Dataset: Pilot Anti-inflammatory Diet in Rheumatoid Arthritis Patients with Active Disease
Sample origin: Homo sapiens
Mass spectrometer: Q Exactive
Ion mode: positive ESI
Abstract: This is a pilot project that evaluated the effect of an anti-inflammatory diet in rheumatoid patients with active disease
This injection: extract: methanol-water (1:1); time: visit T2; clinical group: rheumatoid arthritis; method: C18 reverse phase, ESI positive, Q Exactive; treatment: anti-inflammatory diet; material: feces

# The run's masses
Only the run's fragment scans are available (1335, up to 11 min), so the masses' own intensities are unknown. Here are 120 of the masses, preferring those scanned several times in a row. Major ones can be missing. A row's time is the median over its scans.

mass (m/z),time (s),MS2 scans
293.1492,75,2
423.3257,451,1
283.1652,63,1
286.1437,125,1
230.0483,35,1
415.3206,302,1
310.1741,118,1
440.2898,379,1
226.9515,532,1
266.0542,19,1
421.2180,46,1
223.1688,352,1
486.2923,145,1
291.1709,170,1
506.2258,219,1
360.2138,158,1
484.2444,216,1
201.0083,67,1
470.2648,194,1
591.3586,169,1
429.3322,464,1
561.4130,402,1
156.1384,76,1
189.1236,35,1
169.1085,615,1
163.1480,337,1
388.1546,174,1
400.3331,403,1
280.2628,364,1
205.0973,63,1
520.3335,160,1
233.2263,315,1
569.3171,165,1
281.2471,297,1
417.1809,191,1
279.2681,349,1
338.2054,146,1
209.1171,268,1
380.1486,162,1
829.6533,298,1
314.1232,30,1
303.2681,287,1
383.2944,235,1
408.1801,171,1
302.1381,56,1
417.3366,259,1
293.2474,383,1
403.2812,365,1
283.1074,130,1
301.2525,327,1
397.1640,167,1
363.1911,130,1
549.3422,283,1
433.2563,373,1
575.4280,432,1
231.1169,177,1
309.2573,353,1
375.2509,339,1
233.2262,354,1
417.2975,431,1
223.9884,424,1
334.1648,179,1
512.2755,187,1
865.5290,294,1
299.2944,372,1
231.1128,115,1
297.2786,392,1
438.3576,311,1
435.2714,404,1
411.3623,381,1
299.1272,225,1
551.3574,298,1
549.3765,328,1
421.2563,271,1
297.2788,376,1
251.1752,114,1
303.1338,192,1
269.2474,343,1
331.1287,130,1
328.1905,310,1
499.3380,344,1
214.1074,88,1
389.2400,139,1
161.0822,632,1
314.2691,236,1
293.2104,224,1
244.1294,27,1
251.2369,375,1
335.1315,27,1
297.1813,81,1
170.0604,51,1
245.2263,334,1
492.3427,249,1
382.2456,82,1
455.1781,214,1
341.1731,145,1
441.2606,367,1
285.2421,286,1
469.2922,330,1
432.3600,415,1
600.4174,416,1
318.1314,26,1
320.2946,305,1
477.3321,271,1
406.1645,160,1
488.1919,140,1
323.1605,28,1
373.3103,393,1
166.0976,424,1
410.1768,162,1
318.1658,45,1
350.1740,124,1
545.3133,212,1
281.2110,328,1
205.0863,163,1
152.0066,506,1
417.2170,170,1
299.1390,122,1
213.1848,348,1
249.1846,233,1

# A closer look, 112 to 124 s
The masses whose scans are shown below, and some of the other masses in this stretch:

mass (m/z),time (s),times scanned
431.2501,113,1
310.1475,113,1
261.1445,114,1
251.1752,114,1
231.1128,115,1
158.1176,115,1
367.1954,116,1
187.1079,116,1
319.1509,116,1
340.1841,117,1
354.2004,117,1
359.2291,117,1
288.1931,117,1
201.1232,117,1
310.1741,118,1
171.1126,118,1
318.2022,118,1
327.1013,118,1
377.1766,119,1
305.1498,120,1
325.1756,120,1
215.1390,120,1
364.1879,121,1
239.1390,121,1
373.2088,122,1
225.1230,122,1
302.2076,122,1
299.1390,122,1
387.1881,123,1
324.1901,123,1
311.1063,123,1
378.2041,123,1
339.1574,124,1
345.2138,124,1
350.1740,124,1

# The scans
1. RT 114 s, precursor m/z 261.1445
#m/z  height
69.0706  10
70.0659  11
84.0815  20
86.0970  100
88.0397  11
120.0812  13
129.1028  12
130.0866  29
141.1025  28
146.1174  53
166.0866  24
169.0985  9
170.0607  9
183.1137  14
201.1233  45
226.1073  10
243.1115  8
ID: Level 3: related to the [M+H]+ ion of aspartylleucine, CC(C)CC(NC(=O)C(N)CC(=O)O)C(=O)O, with +CH2 (+14.0157 Da). So [M+H]+ of C11H20N2O5. The link is tentative.
Peaks:
- 69.0706 = C5H9+ (C6H12N2O5 lost)
- 70.0659 = C4H8N+ (C7H13NO5 lost)
- 84.0815 = C5H10N+ (C6H11NO5 lost)
- 86.0970 = C5H12N+ (C6H9NO5 lost)
- 88.0397 = C3H6NO2+ (C8H15NO3 lost)
- 120.0812 = C8H10N+
- 129.1028 = C6H13N2O+ (C5H8O4 lost)
- 130.0866 = C6H12NO2+ (C5H9NO3 lost)
- 141.1025 = C7H13N2O+ (C4H8O4 lost)
- 146.1174 = C7H16NO2+ (C4H5NO3 lost)
- 166.0866 = C9H12NO2+
- 169.0985 = C8H13N2O2+ (C3H8O3 lost)
- 183.1137 = C9H15N2O2+ (C2H6O3 lost)
- 201.1233 = C9H17N2O3+ (C2H4O2 lost)
- 226.1073 = C11H16NO4+ (H2O + NH3 lost)

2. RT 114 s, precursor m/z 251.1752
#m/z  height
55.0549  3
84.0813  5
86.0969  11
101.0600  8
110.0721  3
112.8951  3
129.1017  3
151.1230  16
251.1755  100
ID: The ion is C14H23N2O2+. Estimated probability 0.99.
Peaks:
- 55.0549 = C4H7+ (C10H16N2O2 lost)
- 84.0813 = C5H10N+ (C9H13NO2 lost)
- 86.0969 = C5H12N+ (C9H11NO2 lost)
- 101.0600 = C5H9O2+ (C9H14N2 lost)
- 129.1017 = C6H13N2O+ (C8H10O lost)
- 151.1230 = C9H15N2+ (C5H8O2 lost)
- 251.1755 = C14H23N2O2+ (precursor)

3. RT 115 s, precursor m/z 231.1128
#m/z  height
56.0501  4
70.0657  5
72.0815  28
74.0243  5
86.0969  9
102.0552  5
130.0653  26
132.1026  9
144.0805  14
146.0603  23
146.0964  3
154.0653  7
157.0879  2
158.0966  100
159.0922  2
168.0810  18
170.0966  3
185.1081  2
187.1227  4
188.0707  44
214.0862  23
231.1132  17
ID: Neutral formula C13H14N2O2 ([M+H]+); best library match Tetrahydroharman-3-carboxylic acid, SMILES CC1NC(C(=O)O)Cc2c1[nH]c1ccccc21.
Peaks:
- 56.0501 = C3H6N+ (C10H9NO2 lost)
- 74.0243 = C2H4NO2+ (C11H11N lost)
- 102.0552 = C4H8NO2+ (C9H7N lost)
- 130.0653 = C9H8N+ indolylmethyl (quinolinium)
- 144.0805 = C10H10N+ (C3H5NO2 lost)
- 146.0603 = C9H8NO+ (C4H7NO lost)
- 154.0653 = C11H8N+ (C2H7NO2 lost)
- 158.0966 = C11H12N+ (C2H3NO2 lost)
- 159.0922 = C10H11N2+ tryptophan immonium
- 168.0810 = C12H10N+ (CH5NO2 lost)
- 170.0966 = C12H12N+ (CH3NO2 lost)
- 185.1081 = C12H13N2+ (CH2O2 lost)
- 187.1227 = C12H15N2+ (CO2 lost)
- 188.0707 = C11H10NO2+ (C2H5N lost)
- 214.0862 = C13H12NO2+ (NH3 lost)
- 231.1132 = C13H15N2O2+ (precursor)

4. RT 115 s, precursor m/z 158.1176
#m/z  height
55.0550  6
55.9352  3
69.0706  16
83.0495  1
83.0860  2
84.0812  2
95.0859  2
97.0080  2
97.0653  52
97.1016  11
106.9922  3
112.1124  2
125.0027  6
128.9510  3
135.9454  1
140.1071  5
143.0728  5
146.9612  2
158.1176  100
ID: The ion is C8H16NO2+. Estimated probability 1.00.
Peaks:
- 55.0550 = C4H7+ (C4H9NO2 lost)
- 69.0706 = C5H9+ (C3H7NO2 lost)
- 84.0812 = C5H10N+ (C3H6O2 lost)
- 97.0653 = C6H9O+ (C2H7NO lost)
- 97.1016 = C7H13+ (CH3NO2 lost)
- 112.1124 = C7H14N+ (CH2O2 lost)
- 140.1071 = C8H14NO+ (H2O lost)
- 158.1176 = C8H16NO2+ (precursor)

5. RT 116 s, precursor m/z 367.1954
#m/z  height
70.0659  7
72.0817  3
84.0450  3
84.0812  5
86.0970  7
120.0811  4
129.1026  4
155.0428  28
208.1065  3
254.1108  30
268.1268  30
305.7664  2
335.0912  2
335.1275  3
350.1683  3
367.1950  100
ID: Likely formula C15H28N4O5 ([M+Na]+, ion C15H28N4NaO5+). Estimated probability 0.97.
Peaks:
- 70.0659 = C4H8N+
- 72.0817 = C4H10N+
- 84.0450 = C4H6NO+
- 84.0812 = C5H10N+
- 86.0970 = C5H12N+
- 120.0811 = C8H10N+
- 129.1026 = C6H13N2O+
- 155.0428 = C4H8N2NaO3+
- 208.1065 = C8H15N3NaO2+ (C7H13NO3 lost)
- 254.1108 = C9H17N3NaO4+ (C6H11NO lost)
- 268.1268 = C10H19N3NaO4+ (C5H9NO lost)
- 350.1683 = C15H25N3NaO5+ (NH3 lost)
- 367.1950 = C15H28N4NaO5+ (precursor)

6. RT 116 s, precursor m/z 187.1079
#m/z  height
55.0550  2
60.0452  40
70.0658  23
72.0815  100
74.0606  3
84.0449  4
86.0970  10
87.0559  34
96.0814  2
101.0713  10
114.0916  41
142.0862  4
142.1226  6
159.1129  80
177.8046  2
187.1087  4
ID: The ion is C8H15N2O3+. Estimated probability 1.00. Likely class: Carboxylic acids and derivatives.
Peaks:
- 60.0452 = C2H6NO+ (C6H9NO2 lost)
- 70.0658 = C4H8N+ (C4H7NO3 lost)
- 72.0815 = C4H10N+ (C4H5NO3 lost)
- 84.0449 = C4H6NO+ (C4H9NO2 lost)
- 86.0970 = C5H12N+ (C3H3NO3 lost)
- 87.0559 = C3H7N2O+ (C5H8O2 lost)
- 101.0713 = C4H9N2O+ (C4H6O2 lost)
- 114.0916 = C6H12NO+ (C2H3NO2 lost)
- 142.0862 = C7H12NO2+ (CH3NO lost)
- 159.1129 = C7H15N2O2+ (CO lost)
- 187.1087 = C8H15N2O3+ (precursor)

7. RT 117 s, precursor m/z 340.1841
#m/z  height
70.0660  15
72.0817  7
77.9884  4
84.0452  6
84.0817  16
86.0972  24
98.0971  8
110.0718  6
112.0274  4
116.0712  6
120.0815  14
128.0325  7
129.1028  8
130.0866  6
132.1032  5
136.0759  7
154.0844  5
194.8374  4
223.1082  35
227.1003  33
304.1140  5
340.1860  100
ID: Likely formula C14H27N3O5 ([M+Na]+, ion C14H27N3NaO5+). Estimated probability 0.90.
Peaks:
- 70.0660 = C4H8N+
- 72.0817 = C4H10N+
- 84.0452 = C4H6NO+
- 84.0817 = C5H10N+
- 86.0972 = C5H12N+
- 98.0971 = C6H12N+
- 110.0718 = C5H8N3+
- 112.0274 = C4H4N2O2+•
- 116.0712 = C5H10NO2+
- 120.0815 = C8H10N+
- 128.0325 = C3H7NNaO3+
- 129.1028 = C6H13N2O+
- 130.0866 = C6H12NO2+
- 132.1032 = C6H14NO2+
- 136.0759 = C8H10NO+
- 154.0844 = C6H13NNaO2+ (C8H14N2O3 lost)
- 223.1082 = C11H15N2O3+
- 227.1003 = C8H16N2NaO4+ (C6H11NO lost)
- 340.1860 = C14H27N3NaO5+ (precursor)

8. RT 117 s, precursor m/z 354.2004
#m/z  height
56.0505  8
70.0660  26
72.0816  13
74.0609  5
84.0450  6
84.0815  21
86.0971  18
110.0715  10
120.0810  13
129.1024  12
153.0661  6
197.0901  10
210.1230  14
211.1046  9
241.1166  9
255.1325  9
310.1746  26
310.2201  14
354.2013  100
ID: Likely formula C15H29N3O5 ([M+Na]+, ion C15H29N3NaO5+). Estimated probability 0.74.
Peaks:
- 56.0505 = C3H6N+
- 70.0660 = C4H8N+
- 72.0816 = C4H10N+
- 74.0609 = C3H8NO+
- 84.0450 = C4H6NO+
- 84.0815 = C5H10N+
- 86.0971 = C5H12N+
- 110.0715 = C5H8N3+
- 120.0810 = C8H10N+
- 129.1024 = C6H13N2O+
- 153.0661 = C7H9N2O2+
- 197.0901 = C7H14N2NaO3+ (C8H15NO2 lost)
- 241.1166 = C9H18N2NaO4+ (C6H11NO lost)
- 255.1325 = C10H20N2NaO4+ (C5H9NO lost)
- 310.1746 = C13H25N3NaO4+ (C2H4O lost)
- 354.2013 = C15H29N3NaO5+ (precursor)

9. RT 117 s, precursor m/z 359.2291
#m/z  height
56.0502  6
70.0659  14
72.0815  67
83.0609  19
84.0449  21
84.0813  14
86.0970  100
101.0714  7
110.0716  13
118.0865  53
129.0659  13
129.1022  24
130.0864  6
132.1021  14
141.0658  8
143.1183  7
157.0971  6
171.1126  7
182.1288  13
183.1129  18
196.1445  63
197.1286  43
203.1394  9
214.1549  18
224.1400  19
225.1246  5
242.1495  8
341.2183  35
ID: Likely formula C16H30N4O5 ([M+H]+, ion C16H31N4O5+). Estimated probability 0.97.
Chance of each structure for C16H30N4O5 [M+H]+:
- Gln-Leu-Val, CC(C)CC(NC(=O)C(N)CCC(N)=O)C(=O)NC(C(=O)O)C(C)C (12%)
- Gln-Ile-Val, CCC(C)C(NC(=O)C(N)CCC(N)=O)C(=O)NC(C(=O)O)C(C)C (8%)
- something else (80%)
Peaks:
- 56.0502 = C3H6N+
- 70.0659 = C4H8N+
- 72.0815 = C4H10N+
- 83.0609 = C4H7N2+
- 84.0449 = C4H6NO+
- 84.0813 = C5H10N+
- 86.0970 = C5H12N+
- 101.0714 = C4H9N2O+
- 110.0716 = C5H8N3+
- 118.0865 = C5H12NO2+
- 129.0659 = C5H9N2O2+
- 129.1022 = C6H13N2O+
- 130.0864 = C6H12NO2+
- 132.1021 = C6H14NO2+
- 141.0658 = C6H9N2O2+
- 143.1183 = C7H15N2O+
- 157.0971 = C7H13N2O2+
- 171.1126 = C8H15N2O2+ (C8H16N2O3 lost)
- 182.1288 = C9H16N3O+ (C7H15NO4 lost)
- 183.1129 = C9H15N2O2+ (C7H16N2O3 lost)
- 196.1445 = C10H18N3O+ (C6H13NO4 lost)
- 197.1286 = C10H17N2O2+ (C6H14N2O3 lost)
- 203.1394 = C9H19N2O3+ (C7H12N2O2 lost)
- 214.1549 = C10H20N3O2+ (C6H11NO3 lost)
- 224.1400 = C11H18N3O2+ (C5H13NO3 lost)
- 225.1246 = C11H17N2O3+ (C5H14N2O2 lost)
- 242.1495 = C11H20N3O3+ (C5H11NO2 lost)
- 341.2183 = C16H29N4O4+ (H2O lost)

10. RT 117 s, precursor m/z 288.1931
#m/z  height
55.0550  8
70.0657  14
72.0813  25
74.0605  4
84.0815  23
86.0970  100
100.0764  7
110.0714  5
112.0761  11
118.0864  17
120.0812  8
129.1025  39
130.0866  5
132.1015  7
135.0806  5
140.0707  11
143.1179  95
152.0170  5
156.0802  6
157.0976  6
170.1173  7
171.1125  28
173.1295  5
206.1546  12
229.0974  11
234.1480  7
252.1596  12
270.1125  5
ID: Likely formula C13H25N3O4 ([M+H]+, ion C13H26N3O4+). Estimated probability 0.95.
Chance of each structure for C13H25N3O4 [M+H]+:
- Gly-Ile-Val, CCC(C)C(NC(=O)CN)C(=O)NC(C(=O)O)C(C)C (23%)
- Gly-Leu-Val, CC(C)CC(NC(=O)CN)C(=O)NC(C(=O)O)C(C)C (7%)
- something else (70%)
Peaks:
- 55.0550 = C4H7+
- 70.0657 = C4H8N+
- 72.0813 = C4H10N+
- 74.0605 = C3H8NO+
- 84.0815 = C5H10N+
- 86.0970 = C5H12N+
- 100.0764 = C5H10NO+ (C8H16N2O3 lost)
- 110.0714 = C5H8N3+ (C8H18O4 lost)
- 112.0761 = C6H10NO+ (C7H16N2O3 lost)
- 118.0864 = C5H12NO2+ (C8H14N2O2 lost)
- 120.0812 = C8H10N+
- 129.1025 = C6H13N2O+ (C7H13NO3 lost)
- 130.0866 = C6H12NO2+ (C7H14N2O2 lost)
- 132.1015 = C6H14NO2+ (C7H12N2O2 lost)
- 135.0806 = C9H11O+
- 140.0707 = C7H10NO2+ (C6H16N2O2 lost)
- 143.1179 = C7H15N2O+ (C6H11NO3 lost)
- 156.0802 = C11H10N+
- 157.0976 = C7H13N2O2+ (C6H13NO2 lost)
- 170.1173 = C9H16NO2+ (C4H10N2O2 lost)
- 171.1125 = C8H15N2O2+ (C5H11NO2 lost)
- 173.1295 = C8H17N2O2+ (C5H9NO2 lost)

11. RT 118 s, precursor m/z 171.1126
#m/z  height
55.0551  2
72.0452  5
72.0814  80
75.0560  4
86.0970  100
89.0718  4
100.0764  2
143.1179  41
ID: The ion is C8H15N2O2+. Estimated probability 1.00. Likely class: Carboxylic acids and derivatives.
Peaks:
- 72.0452 = C3H6NO+ (C5H9NO lost)
- 72.0814 = C4H10N+ (C4H5NO2 lost)
- 86.0970 = C5H12N+ (C3H3NO2 lost)
- 89.0718 = C3H9N2O+ (C5H6O lost)
- 143.1179 = C7H15N2O+ (CO lost)

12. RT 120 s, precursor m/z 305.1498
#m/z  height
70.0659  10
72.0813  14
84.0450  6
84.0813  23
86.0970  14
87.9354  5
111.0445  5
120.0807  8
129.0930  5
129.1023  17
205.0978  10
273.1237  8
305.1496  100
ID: The ion is C16H21N2O4+. This scan alone may not settle the call. Estimated probability 0.91.
Peaks:
- 70.0659 = C4H8N+
- 72.0813 = C4H10N+
- 84.0450 = C4H6NO+
- 84.0813 = C5H10N+
- 86.0970 = C5H12N+
- 111.0445 = C6H7O2+ (C10H14N2O2 lost)
- 120.0807 = C8H10N+ (C8H11NO4 lost)
- 129.1023 = C6H13N2O+ (C10H8O3 lost)
- 205.0978 = C11H13N2O2+ (C5H8O2 lost)
- 273.1237 = C15H17N2O3+ (CH4O lost)
- 305.1496 = C16H21N2O4+ (precursor)

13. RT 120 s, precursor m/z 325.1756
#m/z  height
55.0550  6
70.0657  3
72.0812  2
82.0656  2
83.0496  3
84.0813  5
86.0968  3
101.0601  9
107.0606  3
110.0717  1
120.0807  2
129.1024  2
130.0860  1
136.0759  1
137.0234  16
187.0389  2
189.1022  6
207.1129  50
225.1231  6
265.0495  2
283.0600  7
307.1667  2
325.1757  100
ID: Tentative composition C16H25N2O5+. Estimated probability 0.77.
Peaks:
- 55.0550 = C4H7+
- 70.0657 = C4H8N+
- 72.0812 = C4H10N+
- 83.0496 = C5H7O+
- 84.0813 = C5H10N+
- 86.0968 = C5H12N+
- 101.0601 = C5H9O2+
- 107.0606 = C6H7N2+
- 120.0807 = C8H10N+
- 129.1024 = C6H13N2O+ (C10H12O4 lost)
- 137.0234 = C7H5O3+ (C9H20N2O2 lost)
- 189.1022 = C11H13N2O+ (C5H12O4 lost)
- 207.1129 = C11H15N2O2+ (C5H10O3 lost)
- 225.1231 = C11H17N2O3+ (C5H8O2 lost)
- 325.1757 = C16H25N2O5+ (precursor)

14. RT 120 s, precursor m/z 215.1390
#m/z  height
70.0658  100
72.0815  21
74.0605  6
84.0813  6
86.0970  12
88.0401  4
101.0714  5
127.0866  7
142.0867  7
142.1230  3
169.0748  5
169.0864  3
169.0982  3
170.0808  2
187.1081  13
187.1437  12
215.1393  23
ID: The ion is C10H19N2O3+. Estimated probability 1.00.
Peaks:
- 70.0658 = C4H8N+ (C6H11NO3 lost)
- 72.0815 = C4H10N+ (C6H9NO3 lost)
- 74.0605 = C3H8NO+ (C7H11NO2 lost)
- 84.0813 = C5H10N+ (C5H9NO3 lost)
- 86.0970 = C5H12N+ (C5H7NO3 lost)
- 88.0401 = C3H6NO2+ (C7H13NO lost)
- 101.0714 = C4H9N2O+ (C6H10O2 lost)
- 127.0866 = C6H11N2O+ (C4H8O2 lost)
- 142.0867 = C7H12NO2+ (C3H7NO lost)
- 187.1081 = C8H15N2O3+ (C2H4 lost)
- 187.1437 = C9H19N2O2+ (CO lost)
- 215.1393 = C10H19N2O3+ (precursor)

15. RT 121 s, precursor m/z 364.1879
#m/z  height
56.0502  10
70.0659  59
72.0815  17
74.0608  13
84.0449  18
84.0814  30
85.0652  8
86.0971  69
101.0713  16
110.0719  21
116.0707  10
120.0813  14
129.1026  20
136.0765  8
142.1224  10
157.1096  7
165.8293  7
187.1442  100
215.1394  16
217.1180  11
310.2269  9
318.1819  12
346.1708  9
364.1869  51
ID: Fragments with one fitting formula: 136.0765 C8H10NO+, 129.1026 C6H13N2O+, 120.0813 C8H10N+, 116.0707 C5H10NO2+, 101.0713 C4H9N2O+, 86.0971 C5H12N+, 85.0652 C5H9O+, 84.0814 C5H10N+, 84.0449 C4H6NO+, 74.0608 C3H8NO+, 72.0815 C4H10N+, 70.0659 C4H8N+, 56.0502 C3H6N+. Formula candidates: C18H26N3O5+ 0.22.

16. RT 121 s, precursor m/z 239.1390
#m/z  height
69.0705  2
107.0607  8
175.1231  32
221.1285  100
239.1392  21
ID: Likely formula C12H18N2O3 ([M+H]+, ion C12H19N2O3+). Estimated probability 0.96. Likely class: Carboxylic acids and derivatives.
Peaks:
- 107.0607 = C6H7N2+ (C6H12O3 lost)
- 175.1231 = C11H15N2+ (CH2O2 + H2O lost)
- 221.1285 = C12H17N2O2+ (H2O lost)
- 239.1392 = C12H19N2O3+ (precursor)

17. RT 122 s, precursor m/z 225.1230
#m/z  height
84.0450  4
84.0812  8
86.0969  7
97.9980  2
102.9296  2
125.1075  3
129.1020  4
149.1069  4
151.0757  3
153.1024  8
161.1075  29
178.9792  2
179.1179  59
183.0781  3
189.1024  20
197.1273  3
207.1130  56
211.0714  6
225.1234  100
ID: The ion is C11H17N2O3+. Estimated probability 0.99.
Peaks:
- 84.0450 = C4H6NO+ (C7H11NO2 lost)
- 84.0812 = C5H10N+ (C6H7NO3 lost)
- 86.0969 = C5H12N+ (C6H5NO3 lost)
- 125.1075 = C7H13N2+ (C4H4O3 lost)
- 129.1020 = C6H13N2O+ (C5H4O2 lost)
- 149.1069 = C9H13N2+ (C2H4O3 lost)
- 151.0757 = C9H11O2+ (C2H6N2O lost)
- 153.1024 = C8H13N2O+ (C3H4O2 lost)
- 161.1075 = C10H13N2+ (CH2O2 + H2O lost)
- 179.1179 = C10H15N2O+ (CH2O2 lost)
- 189.1024 = C11H13N2O+ (2 H2O lost)
- 207.1130 = C11H15N2O2+ (H2O lost)
- 225.1234 = C11H17N2O3+ (precursor)

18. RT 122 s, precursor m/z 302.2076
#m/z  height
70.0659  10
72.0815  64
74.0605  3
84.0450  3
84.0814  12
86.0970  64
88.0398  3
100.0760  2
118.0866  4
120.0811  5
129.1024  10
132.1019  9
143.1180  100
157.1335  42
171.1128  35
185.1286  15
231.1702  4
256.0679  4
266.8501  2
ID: Likely formula C14H27N3O4 ([M+H]+, ion C14H28N3O4+). Estimated probability 0.99.
Chance of each structure for C14H27N3O4 [M+H]+:
- Ala-Val-Ile, CCC(C)C(NC(=O)C(NC(=O)C(C)N)C(C)C)C(=O)O (18%)
- Ala-Val-Leu, CC(C)CC(NC(=O)C(NC(=O)C(C)N)C(C)C)C(=O)O (12%)
- something else (70%)
Peaks:
- 70.0659 = C4H8N+
- 72.0815 = C4H10N+
- 84.0814 = C5H10N+
- 86.0970 = C5H12N+
- 120.0811 = C8H10N+
- 129.1024 = C6H13N2O+ (C8H15NO3 lost)
- 132.1019 = C6H14NO2+ (C8H14N2O2 lost)
- 143.1180 = C7H15N2O+ (C7H13NO3 lost)
- 157.1335 = C8H17N2O+ (C6H11NO3 lost)
- 171.1128 = C8H15N2O2+ (C6H13NO2 lost)
- 185.1286 = C9H17N2O2+ (C5H11NO2 lost)
- 231.1702 = C11H23N2O3+ (C3H5NO lost)

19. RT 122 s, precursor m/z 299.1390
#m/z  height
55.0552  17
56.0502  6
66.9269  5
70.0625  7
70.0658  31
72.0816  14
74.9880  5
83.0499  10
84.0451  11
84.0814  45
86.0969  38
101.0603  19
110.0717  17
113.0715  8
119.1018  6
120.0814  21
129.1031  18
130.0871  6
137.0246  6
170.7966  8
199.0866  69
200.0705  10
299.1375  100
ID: Formula candidates: C17H19N2O3+ 0.69. The first would be C17H18N2O3 as [M+H]+. If C17H19N2O3+: assigned product ions: 200.0705 C12H10NO2+, 199.0866 C12H11N2O+, 130.0871 C6H12NO2+, 129.1031 C6H13N2O+, 120.0814 C8H10N+, 113.0715 C5H9N2O+, 101.0603 C5H9O2+, 86.0969 C5H12N+, 84.0814 C5H10N+, 84.0451 C4H6NO+, 83.0499 C5H7O+, 72.0816 C4H10N+, 70.0658 C4H8N+, 56.0502 C3H6N+, 55.0552 C4H7+.

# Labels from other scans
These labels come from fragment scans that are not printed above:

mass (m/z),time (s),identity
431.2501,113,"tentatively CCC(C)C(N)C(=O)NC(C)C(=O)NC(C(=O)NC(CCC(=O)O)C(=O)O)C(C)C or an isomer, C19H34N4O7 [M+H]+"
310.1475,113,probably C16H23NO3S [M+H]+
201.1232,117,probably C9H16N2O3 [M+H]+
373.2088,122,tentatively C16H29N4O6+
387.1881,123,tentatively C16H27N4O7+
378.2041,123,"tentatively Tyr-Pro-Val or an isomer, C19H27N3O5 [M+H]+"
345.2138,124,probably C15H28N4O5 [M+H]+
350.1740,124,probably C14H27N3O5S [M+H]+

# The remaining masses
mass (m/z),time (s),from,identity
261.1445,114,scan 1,probably C11H20N2O5 [M+H]+
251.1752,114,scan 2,C14H23N2O2+
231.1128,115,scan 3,"putatively Tetrahydroharman-3-carboxylic acid, C13H14N2O2 [M+H]+"
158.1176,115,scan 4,C8H16NO2+
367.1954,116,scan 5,probably C15H28N4O5 [M+Na]+
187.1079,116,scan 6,C8H15N2O3+
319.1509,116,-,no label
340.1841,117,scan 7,probably C14H27N3O5 [M+Na]+
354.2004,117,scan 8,probably C15H29N3O5 [M+Na]+
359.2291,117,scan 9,probably C16H30N4O5 [M+H]+
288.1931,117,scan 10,probably C13H25N3O4 [M+H]+
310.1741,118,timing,probably [M+Na]+ of the molecule that gives 288.1931 (C13H25N3O4)
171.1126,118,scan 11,C8H15N2O2+
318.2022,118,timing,probably [M+H]+ of the molecule that gives 340.1841 (C14H27N3O5)
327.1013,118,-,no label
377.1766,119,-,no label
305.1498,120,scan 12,probably C16H21N2O4+
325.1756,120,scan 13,tentatively C16H25N2O5+
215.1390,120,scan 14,C10H19N2O3+
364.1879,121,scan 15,no label
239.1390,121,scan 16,probably C12H18N2O3 [M+H]+
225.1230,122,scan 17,C11H17N2O3+
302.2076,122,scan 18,probably C14H27N3O4 [M+H]+
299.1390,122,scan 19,no label
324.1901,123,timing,probably [M+Na]+ of the molecule that gives 302.2076 (C14H27N3O4)
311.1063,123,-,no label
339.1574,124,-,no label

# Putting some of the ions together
- At 117 s, 2 masses probably come from one molecule, C14H27N3O5: 340.1841 [M+Na]+ and 318.2022 [M+H]+.
- At 117 s, 2 masses probably come from one molecule, C13H25N3O4: 288.1931 [M+H]+ and 310.1741 [M+Na]+.
- At 122 s, 2 masses probably come from one molecule, C14H27N3O4: 302.2076 [M+H]+ and 324.1901 [M+Na]+.